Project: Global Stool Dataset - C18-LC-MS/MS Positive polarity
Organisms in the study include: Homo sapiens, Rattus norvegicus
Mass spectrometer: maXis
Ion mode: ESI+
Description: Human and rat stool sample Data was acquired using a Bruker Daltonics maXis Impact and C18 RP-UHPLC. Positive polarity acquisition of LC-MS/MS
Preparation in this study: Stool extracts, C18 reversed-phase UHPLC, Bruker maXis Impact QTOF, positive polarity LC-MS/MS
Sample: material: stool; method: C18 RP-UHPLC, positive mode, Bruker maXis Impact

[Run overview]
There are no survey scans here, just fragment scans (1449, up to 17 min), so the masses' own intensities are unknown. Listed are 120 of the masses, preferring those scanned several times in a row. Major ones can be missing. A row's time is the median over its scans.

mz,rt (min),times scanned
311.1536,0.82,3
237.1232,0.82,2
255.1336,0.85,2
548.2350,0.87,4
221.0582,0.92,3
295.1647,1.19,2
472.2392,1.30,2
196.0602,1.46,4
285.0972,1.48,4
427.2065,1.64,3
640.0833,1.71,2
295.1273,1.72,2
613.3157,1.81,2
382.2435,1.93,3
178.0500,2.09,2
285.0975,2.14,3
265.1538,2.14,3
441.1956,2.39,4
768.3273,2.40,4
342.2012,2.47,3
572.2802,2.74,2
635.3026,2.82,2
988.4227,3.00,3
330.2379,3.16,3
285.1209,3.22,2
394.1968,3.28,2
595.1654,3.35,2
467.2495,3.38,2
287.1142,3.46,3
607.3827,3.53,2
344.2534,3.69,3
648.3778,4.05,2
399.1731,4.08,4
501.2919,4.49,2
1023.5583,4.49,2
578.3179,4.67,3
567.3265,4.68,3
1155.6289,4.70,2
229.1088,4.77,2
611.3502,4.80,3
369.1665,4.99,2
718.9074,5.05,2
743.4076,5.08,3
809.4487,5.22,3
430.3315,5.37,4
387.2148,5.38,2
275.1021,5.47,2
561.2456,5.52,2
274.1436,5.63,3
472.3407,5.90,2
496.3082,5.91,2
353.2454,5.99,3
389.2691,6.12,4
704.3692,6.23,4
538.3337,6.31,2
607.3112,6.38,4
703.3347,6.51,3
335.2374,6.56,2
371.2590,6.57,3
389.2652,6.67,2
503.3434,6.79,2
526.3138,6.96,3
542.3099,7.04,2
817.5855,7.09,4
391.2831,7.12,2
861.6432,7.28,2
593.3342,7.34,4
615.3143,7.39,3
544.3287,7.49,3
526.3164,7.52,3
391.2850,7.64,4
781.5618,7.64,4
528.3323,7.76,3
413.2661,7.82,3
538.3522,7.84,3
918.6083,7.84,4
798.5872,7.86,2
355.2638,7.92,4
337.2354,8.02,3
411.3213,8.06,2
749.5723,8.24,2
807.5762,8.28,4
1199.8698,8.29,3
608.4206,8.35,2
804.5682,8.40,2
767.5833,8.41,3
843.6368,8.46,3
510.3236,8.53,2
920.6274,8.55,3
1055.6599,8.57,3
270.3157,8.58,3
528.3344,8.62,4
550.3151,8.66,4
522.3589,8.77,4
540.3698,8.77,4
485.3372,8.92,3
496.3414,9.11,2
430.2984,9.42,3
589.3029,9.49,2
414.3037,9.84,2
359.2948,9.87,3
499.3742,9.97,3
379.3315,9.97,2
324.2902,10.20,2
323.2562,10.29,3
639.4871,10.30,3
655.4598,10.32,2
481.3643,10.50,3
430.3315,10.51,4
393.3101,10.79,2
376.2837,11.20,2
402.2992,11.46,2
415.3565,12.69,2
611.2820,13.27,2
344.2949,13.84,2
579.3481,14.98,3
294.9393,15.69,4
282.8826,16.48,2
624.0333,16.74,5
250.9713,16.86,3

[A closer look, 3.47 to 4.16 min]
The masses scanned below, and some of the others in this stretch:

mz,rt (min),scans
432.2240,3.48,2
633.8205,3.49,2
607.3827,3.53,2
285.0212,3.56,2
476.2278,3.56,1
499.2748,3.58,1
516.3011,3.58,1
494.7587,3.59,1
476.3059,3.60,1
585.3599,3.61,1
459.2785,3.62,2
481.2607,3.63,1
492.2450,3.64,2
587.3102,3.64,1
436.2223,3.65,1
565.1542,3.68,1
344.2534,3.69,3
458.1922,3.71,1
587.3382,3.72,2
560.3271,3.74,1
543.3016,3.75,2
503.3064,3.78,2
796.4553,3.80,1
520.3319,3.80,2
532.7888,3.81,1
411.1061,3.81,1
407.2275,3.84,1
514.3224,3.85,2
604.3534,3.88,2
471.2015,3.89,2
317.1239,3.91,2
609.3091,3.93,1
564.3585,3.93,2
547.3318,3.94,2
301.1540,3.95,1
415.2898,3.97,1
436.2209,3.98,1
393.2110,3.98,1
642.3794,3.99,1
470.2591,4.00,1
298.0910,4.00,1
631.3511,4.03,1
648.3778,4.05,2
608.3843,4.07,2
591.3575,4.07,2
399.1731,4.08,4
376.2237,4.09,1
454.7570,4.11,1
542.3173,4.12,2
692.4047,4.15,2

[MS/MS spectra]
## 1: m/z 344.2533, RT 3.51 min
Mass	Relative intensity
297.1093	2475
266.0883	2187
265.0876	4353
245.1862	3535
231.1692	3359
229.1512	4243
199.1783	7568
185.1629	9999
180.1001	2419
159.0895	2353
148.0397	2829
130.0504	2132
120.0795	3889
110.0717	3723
Ion formula probably C17H34N3O4+. This scan alone may not settle the call. Estimated probability 0.81.
Structure candidates for C17H33N3O4 [M+H]+, most likely first:
Val-Ile-Ile, CCC(C)C(NC(=O)C(NC(=O)C(N)C(C)C)C(C)CC)C(=O)O 0.17
Val-Leu-Ile, CCC(C)C(NC(=O)C(CC(C)C)NC(=O)C(N)C(C)C)C(=O)O 0.11
Val-Ile-Leu, CCC(C)C(NC(=O)C(N)C(C)C)C(=O)NC(CC(C)C)C(=O)O 0.07
none of these 0.65

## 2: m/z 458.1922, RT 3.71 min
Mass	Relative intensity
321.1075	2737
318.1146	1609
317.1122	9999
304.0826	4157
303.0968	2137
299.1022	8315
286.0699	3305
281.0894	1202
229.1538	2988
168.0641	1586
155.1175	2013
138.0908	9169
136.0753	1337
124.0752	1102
Assigned ions: 317.1122 C16H17N2O5+, 299.1022 C16H15N2O4+, 138.0908 C8H12NO+. Ion formula probably C23H28N3O7+. Estimated probability 0.82.

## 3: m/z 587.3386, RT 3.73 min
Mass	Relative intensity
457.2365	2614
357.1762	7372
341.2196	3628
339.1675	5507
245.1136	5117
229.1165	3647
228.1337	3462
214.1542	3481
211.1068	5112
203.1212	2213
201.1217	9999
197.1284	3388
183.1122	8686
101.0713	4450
Likely formula C26H46N6O9 ([M+H]+, ion C26H47N6O9+). Estimated probability 0.95. Class: Carboxylic acids and derivatives.

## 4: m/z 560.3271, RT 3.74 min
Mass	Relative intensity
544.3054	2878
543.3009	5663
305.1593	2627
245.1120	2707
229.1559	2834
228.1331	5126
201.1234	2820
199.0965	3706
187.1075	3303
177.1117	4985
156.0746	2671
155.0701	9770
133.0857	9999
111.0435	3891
Likely formula C24H46O13 ([M+NH4]+, ion C24H50NO13+). This scan alone may not settle the call. Estimated probability 0.76.

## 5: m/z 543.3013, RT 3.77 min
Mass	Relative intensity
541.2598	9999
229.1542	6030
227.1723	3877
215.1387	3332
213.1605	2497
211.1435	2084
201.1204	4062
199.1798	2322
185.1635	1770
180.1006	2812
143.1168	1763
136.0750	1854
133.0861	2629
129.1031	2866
Elutes with scan 4, and together they fit one molecule, C24H46O13, as [M+NH4]+ there and [M+H]+ here. From this scan alone: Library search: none. No confident formula. Fragments with one fitting formula: 129.1031 C6H13N2O+.

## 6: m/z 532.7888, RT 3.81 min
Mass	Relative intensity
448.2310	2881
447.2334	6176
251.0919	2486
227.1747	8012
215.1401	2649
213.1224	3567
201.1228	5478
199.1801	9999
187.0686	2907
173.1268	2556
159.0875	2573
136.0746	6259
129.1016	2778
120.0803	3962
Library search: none. No confident formula. Fragments with one fitting formula: 120.0803 C8H10N+. Often a marker: 120.0803 (phenylalanine immonium); isomers are possible.

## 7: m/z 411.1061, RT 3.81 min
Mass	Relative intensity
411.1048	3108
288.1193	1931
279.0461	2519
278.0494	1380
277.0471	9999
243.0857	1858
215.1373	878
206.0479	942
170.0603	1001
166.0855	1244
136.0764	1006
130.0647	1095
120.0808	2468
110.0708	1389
Likely formula C17H19ClN4O6 ([M+H]+, ion C17H20ClN4O6+). Estimated probability 0.74. Class: Pteridines and derivatives. This scan alone may not settle the call.
Structure candidates for C17H19ClN4O6 [M+H]+, most likely first:
CCc1cc2c(cc1Cl)nc1c(=O)[nH]c(=O)nc-1n2CC(O)C(O)C(O)CO 0.08
Cc1cc2nc3c(=O)n(Cl)c(=O)nc-3n(CC(O)C(O)C(O)CO)c2cc1C 0.07
Cc1cc2c(nc3c(=O)[nH]c(=O)nc-3n2CC(O)C(O)C(O)CO)c(Cl)c1C (in silico) 0.05
none of these 0.80

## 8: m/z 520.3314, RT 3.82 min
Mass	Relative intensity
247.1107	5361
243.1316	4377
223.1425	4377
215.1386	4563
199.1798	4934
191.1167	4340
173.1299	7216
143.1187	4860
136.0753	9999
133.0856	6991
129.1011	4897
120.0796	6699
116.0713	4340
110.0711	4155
Ion formula probably C22H50NO12+. This scan alone may not settle the call. Estimated probability 0.72.

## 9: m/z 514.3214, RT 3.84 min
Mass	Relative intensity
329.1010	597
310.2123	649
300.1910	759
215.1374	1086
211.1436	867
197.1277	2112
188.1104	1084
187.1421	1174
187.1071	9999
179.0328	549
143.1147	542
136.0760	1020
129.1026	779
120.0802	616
Likely formula C24H43N5O7 ([M+H]+, ion C24H44N5O7+). This scan alone may not settle the call. Estimated probability 0.74.

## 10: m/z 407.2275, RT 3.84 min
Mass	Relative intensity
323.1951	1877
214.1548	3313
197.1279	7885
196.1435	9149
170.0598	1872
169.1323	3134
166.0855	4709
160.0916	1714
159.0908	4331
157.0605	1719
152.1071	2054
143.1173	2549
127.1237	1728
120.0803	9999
Ion formula probably C20H31N4O5+. This scan alone may not settle the call. Estimated probability 0.76.
Structure candidates for C20H30N4O5 [M+H]+, most likely first:
CC(NC(=O)C(C)NC(=O)C(N)C(C)C)C(=O)NC(Cc1ccccc1)C(=O)O 0.11
CC(N)C(=O)NC(C(=O)NC(C)C(=O)NC(Cc1ccccc1)C(=O)O)C(C)C 0.06
none of these 0.83

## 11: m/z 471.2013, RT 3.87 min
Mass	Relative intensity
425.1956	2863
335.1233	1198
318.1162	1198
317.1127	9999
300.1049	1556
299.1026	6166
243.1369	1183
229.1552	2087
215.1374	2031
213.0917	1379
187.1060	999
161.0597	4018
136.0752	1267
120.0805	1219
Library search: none. No confident formula. Mass differences fit CH2O2 to 425.1956. Fragments with one fitting formula: 120.0805 C8H10N+.

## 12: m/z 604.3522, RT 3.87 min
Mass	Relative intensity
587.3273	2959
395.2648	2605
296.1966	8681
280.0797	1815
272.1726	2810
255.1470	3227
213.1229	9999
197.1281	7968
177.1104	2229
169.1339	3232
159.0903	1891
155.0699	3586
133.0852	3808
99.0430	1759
Ion formula probably C26H54NO14+. This scan alone may not settle the call. Estimated probability 0.74.

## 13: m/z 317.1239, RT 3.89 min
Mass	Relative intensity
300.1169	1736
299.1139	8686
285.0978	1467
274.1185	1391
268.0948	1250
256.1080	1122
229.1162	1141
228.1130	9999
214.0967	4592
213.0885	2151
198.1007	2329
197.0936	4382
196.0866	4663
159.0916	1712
Likely formula C15H16N4O4 ([M+H]+, ion C15H17N4O4+). Estimated probability 0.97.

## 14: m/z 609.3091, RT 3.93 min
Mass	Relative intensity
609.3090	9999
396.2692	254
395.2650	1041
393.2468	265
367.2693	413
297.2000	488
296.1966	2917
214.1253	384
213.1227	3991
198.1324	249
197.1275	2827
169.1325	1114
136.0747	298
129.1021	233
Ion formula probably C26H50NaO14+. Another ion of the same compound would help confirm this. Estimated probability 0.61.

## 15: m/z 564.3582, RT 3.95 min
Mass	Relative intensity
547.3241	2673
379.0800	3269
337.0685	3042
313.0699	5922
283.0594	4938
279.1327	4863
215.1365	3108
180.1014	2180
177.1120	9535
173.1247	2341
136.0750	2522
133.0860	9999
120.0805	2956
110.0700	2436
The ion is C24H54NO13+. This scan alone may not settle the call.

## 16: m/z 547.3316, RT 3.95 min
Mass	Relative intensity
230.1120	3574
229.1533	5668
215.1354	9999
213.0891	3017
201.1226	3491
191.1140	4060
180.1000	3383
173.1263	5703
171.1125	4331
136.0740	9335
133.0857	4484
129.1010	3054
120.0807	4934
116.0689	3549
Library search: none. No confident formula. Fragments with one fitting formula: 120.0807 C8H10N+, 116.0689 C5H10NO2+. Often a marker: 120.0807 (phenylalanine immonium); isomers are possible.

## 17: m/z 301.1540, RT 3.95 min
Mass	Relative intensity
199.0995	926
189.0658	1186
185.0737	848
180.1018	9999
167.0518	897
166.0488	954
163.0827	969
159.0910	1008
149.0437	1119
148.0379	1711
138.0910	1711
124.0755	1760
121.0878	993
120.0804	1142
Assigned ions: 180.1018 C10H14NO2+, 148.0379 C8H6NO2+, 138.0910 C8H12NO+, 124.0755 C7H10NO+. Ion formula probably C17H21N2O3+. Estimated probability 0.52.

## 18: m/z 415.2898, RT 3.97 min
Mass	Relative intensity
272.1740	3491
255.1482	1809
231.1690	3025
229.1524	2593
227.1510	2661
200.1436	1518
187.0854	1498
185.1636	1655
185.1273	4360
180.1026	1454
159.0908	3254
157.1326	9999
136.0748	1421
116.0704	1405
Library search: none. No confident formula. Fragments with one fitting formula: 116.0704 C5H10NO2+.

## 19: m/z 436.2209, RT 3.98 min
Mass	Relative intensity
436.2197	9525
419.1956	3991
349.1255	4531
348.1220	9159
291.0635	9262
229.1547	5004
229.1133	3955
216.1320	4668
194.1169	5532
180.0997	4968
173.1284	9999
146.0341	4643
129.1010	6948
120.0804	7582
Likely formula C25H29N3O4 ([M+H]+, ion C25H30N3O4+). This scan alone may not settle the call. Estimated probability 0.78.
Structure candidates for C25H29N3O4 [M+H]+, most likely first:
Cadabicine, O=C1C=Cc2ccc(O)c(c2)Oc2ccc(cc2)C=CC(=O)NCCCNCCCCN1 0.14
O=C1C=Cc2ccc(cc2)Oc2cc(ccc2O)C=CC(=O)NCCCNCCCCN1 (in silico) 0.06
none of these 0.80

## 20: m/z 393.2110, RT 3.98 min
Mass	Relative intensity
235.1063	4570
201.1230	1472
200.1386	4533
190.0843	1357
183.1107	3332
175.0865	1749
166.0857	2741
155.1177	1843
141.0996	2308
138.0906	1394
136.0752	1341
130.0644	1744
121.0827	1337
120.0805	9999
Likely formula C19H28N4O5 ([M+H]+, ion C19H29N4O5+). This scan alone may not settle the call. Estimated probability 0.84.
Structure candidates for C19H28N4O5 [M+H]+, most likely first:
Asn-Leu-Phe, CC(C)CC(NC(=O)C(N)CC(N)=O)C(=O)NC(Cc1ccccc1)C(=O)O 0.08
Asn-Ile-Phe, CCC(C)C(NC(=O)C(N)CC(N)=O)C(=O)NC(Cc1ccccc1)C(=O)O 0.04
none of these 0.88

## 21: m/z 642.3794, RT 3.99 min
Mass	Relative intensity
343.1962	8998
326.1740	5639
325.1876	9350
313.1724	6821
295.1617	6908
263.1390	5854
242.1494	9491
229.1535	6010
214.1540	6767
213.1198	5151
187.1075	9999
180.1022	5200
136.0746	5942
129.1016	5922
Likely formula C29H51N7O9 ([M+H]+, ion C29H52N7O9+). This scan alone may not settle the call. Estimated probability 0.88.

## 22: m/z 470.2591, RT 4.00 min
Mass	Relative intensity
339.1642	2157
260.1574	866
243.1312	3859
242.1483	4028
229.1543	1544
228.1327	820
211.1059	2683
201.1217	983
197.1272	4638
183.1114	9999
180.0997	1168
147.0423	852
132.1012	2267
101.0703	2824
Likely formula C21H35N5O7 ([M+H]+, ion C21H36N5O7+). Estimated probability 0.85. Class: Polypeptides.
Structure candidates for C21H35N5O7 [M+H]+, most likely first:
CC(C)CC(NC(=O)C(CCC(N)=O)NC(=O)C(NC(=O)C1CCC(=O)N1)C(C)C)C(=O)O (in silico) 0.08
CCC(C)C(NC(=O)C(CCC(N)=O)NC(=O)C(NC(=O)C1CCC(=O)N1)C(C)C)C(=O)O (in silico) 0.07
none of these 0.85

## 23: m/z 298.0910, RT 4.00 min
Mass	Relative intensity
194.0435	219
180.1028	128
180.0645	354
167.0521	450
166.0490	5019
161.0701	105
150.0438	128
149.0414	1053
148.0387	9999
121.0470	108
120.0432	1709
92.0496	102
Assigned product ions: 166.0490 C8H8NO3+, 148.0387 C8H6NO2+. Likely formula C13H15NO7 ([M+H]+, ion C13H16NO7+). Estimated probability 0.75.

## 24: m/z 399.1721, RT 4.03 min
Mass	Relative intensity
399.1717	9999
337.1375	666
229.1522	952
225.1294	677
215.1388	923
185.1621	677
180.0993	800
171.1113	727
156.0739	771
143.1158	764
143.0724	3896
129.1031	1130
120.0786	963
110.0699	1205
Likely formula C22H26N2O3S ([M+H]+, ion C22H27N2O3S+). This scan alone may not settle the call. Estimated probability 0.88.

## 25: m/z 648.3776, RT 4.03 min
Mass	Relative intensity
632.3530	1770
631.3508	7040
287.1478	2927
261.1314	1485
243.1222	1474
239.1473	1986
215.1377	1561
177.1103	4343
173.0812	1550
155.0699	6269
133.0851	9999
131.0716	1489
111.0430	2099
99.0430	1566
Likely formula C28H54O15 ([M+NH4]+, ion C28H58NO15+). Estimated probability 0.89.
Structure candidates for C28H54O15 [M+NH4]+, most likely first:
OCCOCCOCCOCCOCCOCCOC1COC2C(OCCOCCOCCOCCOCCO)COC12 (in silico) 0.08
O=C(O)CCCCC(=O)OCCOCCOCCOCCOCCOCCOCCOCCOCCOCCOCCO 0.05
none of these 0.87

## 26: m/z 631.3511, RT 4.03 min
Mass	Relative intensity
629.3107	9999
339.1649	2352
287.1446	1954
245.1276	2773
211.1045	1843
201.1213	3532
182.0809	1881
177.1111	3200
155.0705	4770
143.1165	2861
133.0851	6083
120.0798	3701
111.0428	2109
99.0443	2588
Appears at about the same time as scan 25, and the two masses fit one molecule, C28H54O15, as [M+NH4]+ there and [M+H]+ here. From this scan alone: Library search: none. No confident formula.

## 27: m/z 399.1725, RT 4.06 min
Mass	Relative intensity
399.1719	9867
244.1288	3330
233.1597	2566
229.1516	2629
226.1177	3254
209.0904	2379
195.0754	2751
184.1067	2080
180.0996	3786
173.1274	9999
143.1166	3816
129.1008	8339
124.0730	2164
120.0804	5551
Likely formula C22H26N2O3S ([M+H]+, ion C22H27N2O3S+). This scan alone may not settle the call. Estimated probability 0.89.

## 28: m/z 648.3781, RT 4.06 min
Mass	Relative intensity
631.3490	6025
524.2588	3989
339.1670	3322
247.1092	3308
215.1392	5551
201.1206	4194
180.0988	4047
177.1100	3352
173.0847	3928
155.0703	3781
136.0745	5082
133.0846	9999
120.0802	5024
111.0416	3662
The ion is C28H58NO15+. This scan alone may not settle the call. Estimated probability 0.94.

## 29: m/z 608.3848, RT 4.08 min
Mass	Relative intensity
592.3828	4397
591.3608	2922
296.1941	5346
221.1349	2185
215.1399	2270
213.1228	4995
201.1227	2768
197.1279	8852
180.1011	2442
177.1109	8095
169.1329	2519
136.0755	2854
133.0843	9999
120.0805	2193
The ion is C26H58NO14+. This scan alone may not settle the call. Some main peaks are unassigned, so the spectrum may be mixed.

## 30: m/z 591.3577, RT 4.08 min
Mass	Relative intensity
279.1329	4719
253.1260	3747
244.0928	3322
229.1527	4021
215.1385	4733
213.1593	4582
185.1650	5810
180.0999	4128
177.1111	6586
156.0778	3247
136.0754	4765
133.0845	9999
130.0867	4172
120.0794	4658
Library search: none. No confident formula.

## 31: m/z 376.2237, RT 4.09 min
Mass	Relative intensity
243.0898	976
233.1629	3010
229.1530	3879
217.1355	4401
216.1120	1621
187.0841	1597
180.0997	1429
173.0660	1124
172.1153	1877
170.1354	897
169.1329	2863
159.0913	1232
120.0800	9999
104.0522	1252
Likely formula C20H29N3O4 ([M+H]+, ion C20H30N3O4+). This scan alone may not settle the call. Estimated probability 0.73.
Structure candidates for C20H29N3O4 [M+H]+, most likely first:
Phe-Pro-Ile, CCC(C)C(NC(=O)C1CCCN1C(=O)C(N)Cc1ccccc1)C(=O)O 0.16
CC(C)C(NC(=O)C1CCN(C(=O)C(N)Cc2ccccc2)CC1)C(=O)O 0.08
none of these 0.76

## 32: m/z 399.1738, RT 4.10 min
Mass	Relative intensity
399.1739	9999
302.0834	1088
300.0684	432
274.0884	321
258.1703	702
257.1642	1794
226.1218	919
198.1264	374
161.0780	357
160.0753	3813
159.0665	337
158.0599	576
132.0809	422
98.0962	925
Likely formula C22H26N2O3S ([M+H]+, ion C22H27N2O3S+). Estimated probability 0.94.

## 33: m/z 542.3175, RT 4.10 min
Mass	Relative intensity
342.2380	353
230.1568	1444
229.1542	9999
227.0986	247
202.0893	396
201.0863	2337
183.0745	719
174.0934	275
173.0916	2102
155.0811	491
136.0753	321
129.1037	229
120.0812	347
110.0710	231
Likely formula C25H43N5O8 ([M+H]+, ion C25H44N5O8+). Estimated probability 0.96. Class: Polypeptides.

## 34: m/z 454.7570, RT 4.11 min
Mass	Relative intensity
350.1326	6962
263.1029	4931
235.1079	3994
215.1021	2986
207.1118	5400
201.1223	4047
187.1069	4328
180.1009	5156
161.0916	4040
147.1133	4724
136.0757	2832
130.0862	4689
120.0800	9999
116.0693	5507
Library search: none. No confident formula. Fragments with one fitting formula: 116.0693 C5H10NO2+.

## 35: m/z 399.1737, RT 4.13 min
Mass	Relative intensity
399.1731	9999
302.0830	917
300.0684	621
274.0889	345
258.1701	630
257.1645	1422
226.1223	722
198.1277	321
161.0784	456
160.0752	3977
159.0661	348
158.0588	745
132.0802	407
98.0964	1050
Likely formula C22H26N2O3S ([M+H]+, ion C22H27N2O3S+). Estimated probability 0.93.

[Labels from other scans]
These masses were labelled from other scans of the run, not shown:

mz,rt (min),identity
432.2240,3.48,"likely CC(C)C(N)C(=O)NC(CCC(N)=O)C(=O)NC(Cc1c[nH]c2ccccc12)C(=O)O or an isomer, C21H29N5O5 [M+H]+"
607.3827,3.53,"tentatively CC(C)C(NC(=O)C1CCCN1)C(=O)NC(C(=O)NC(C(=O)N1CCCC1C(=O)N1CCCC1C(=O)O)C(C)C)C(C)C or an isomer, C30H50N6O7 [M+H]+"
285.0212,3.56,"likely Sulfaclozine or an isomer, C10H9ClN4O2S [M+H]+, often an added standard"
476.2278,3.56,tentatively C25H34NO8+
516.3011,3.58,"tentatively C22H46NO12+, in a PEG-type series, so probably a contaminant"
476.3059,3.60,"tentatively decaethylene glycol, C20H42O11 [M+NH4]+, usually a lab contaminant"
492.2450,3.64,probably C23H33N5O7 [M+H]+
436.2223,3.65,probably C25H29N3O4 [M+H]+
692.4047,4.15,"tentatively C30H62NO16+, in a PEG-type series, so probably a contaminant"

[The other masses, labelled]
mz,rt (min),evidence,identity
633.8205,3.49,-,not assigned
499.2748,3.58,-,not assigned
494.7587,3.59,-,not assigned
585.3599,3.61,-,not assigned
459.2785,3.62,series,"probably an ethoxylated polymer, in a series 44.026 Da apart in neutral mass"
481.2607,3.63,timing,"probably [M+Na]+ of the molecule that gives 476.3059 (tentatively decaethylene glycol), usually a lab contaminant"
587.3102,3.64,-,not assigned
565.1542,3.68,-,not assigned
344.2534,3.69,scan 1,tentatively C17H34N3O4+
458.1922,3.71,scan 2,tentatively C23H28N3O7+
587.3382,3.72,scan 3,probably C26H46N6O9 [M+H]+
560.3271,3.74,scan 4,"probably C24H46O13 [M+NH4]+, in a PEG-type series, so probably a contaminant"
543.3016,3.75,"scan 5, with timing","probably [M+H]+ of the molecule that gives 560.3271 (C24H46O13), in a PEG-type series, so probably a contaminant"
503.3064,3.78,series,"probably an ethoxylated polymer, in a series 44.026 Da apart in neutral mass"
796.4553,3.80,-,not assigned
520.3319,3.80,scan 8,"tentatively C22H50NO12+, in a PEG-type series, so probably a contaminant"
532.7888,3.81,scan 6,not assigned
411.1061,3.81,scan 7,probably C17H19ClN4O6 [M+H]+
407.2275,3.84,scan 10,tentatively C20H31N4O5+
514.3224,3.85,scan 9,probably C24H43N5O7 [M+H]+
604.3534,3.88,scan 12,"tentatively C26H54NO14+, in a PEG-type series, so probably a contaminant"
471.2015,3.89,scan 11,not assigned
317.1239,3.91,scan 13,probably C15H16N4O4 [M+H]+
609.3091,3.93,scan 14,tentatively C26H50NaO14+
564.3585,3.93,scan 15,"probably C24H54NO13+, in a PEG-type series, so probably a contaminant"
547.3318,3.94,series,"probably an ethoxylated polymer, in a series 44.026 Da apart in neutral mass"
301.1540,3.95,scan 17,tentatively C17H21N2O3+
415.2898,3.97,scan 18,not assigned
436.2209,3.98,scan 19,probably C25H29N3O4 [M+H]+
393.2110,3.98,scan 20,probably C19H28N4O5 [M+H]+
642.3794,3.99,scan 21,probably C29H51N7O9 [M+H]+
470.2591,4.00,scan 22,probably C21H35N5O7 [M+H]+
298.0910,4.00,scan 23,probably C13H15NO7 [M+H]+
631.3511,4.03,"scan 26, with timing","probably [M+H]+ of the molecule that gives 648.3778 (C28H54O15), in a PEG-type series, so probably a contaminant"
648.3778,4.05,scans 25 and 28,"probably C28H54O15 [M+NH4]+, in a PEG-type series, so probably a contaminant"
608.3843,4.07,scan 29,"probably C26H58NO14+ (the spectrum may be mixed), in a PEG-type series, so probably a contaminant"
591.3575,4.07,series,"probably an ethoxylated polymer, in a series 44.026 Da apart in neutral mass"
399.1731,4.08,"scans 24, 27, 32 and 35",probably C22H26N2O3S [M+H]+
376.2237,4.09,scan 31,probably C20H29N3O4 [M+H]+
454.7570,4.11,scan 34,not assigned
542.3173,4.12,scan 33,probably C25H43N5O8 [M+H]+

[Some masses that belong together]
- At 3.60 min, 2 masses probably come from one molecule, tentatively decaethylene glycol (C20H42O11), usually a lab contaminant: 476.3059 [M+NH4]+ and 481.2607 [M+Na]+.
- At 3.74 min, 2 masses probably come from one molecule, C24H46O13, in a PEG-type series, so probably a contaminant: 560.3271 [M+NH4]+ and 543.3016 [M+H]+.
- At 4.05 min, 2 masses probably come from one molecule, C28H54O15, in a PEG-type series, so probably a contaminant: 648.3778 [M+NH4]+ and 631.3511 [M+H]+.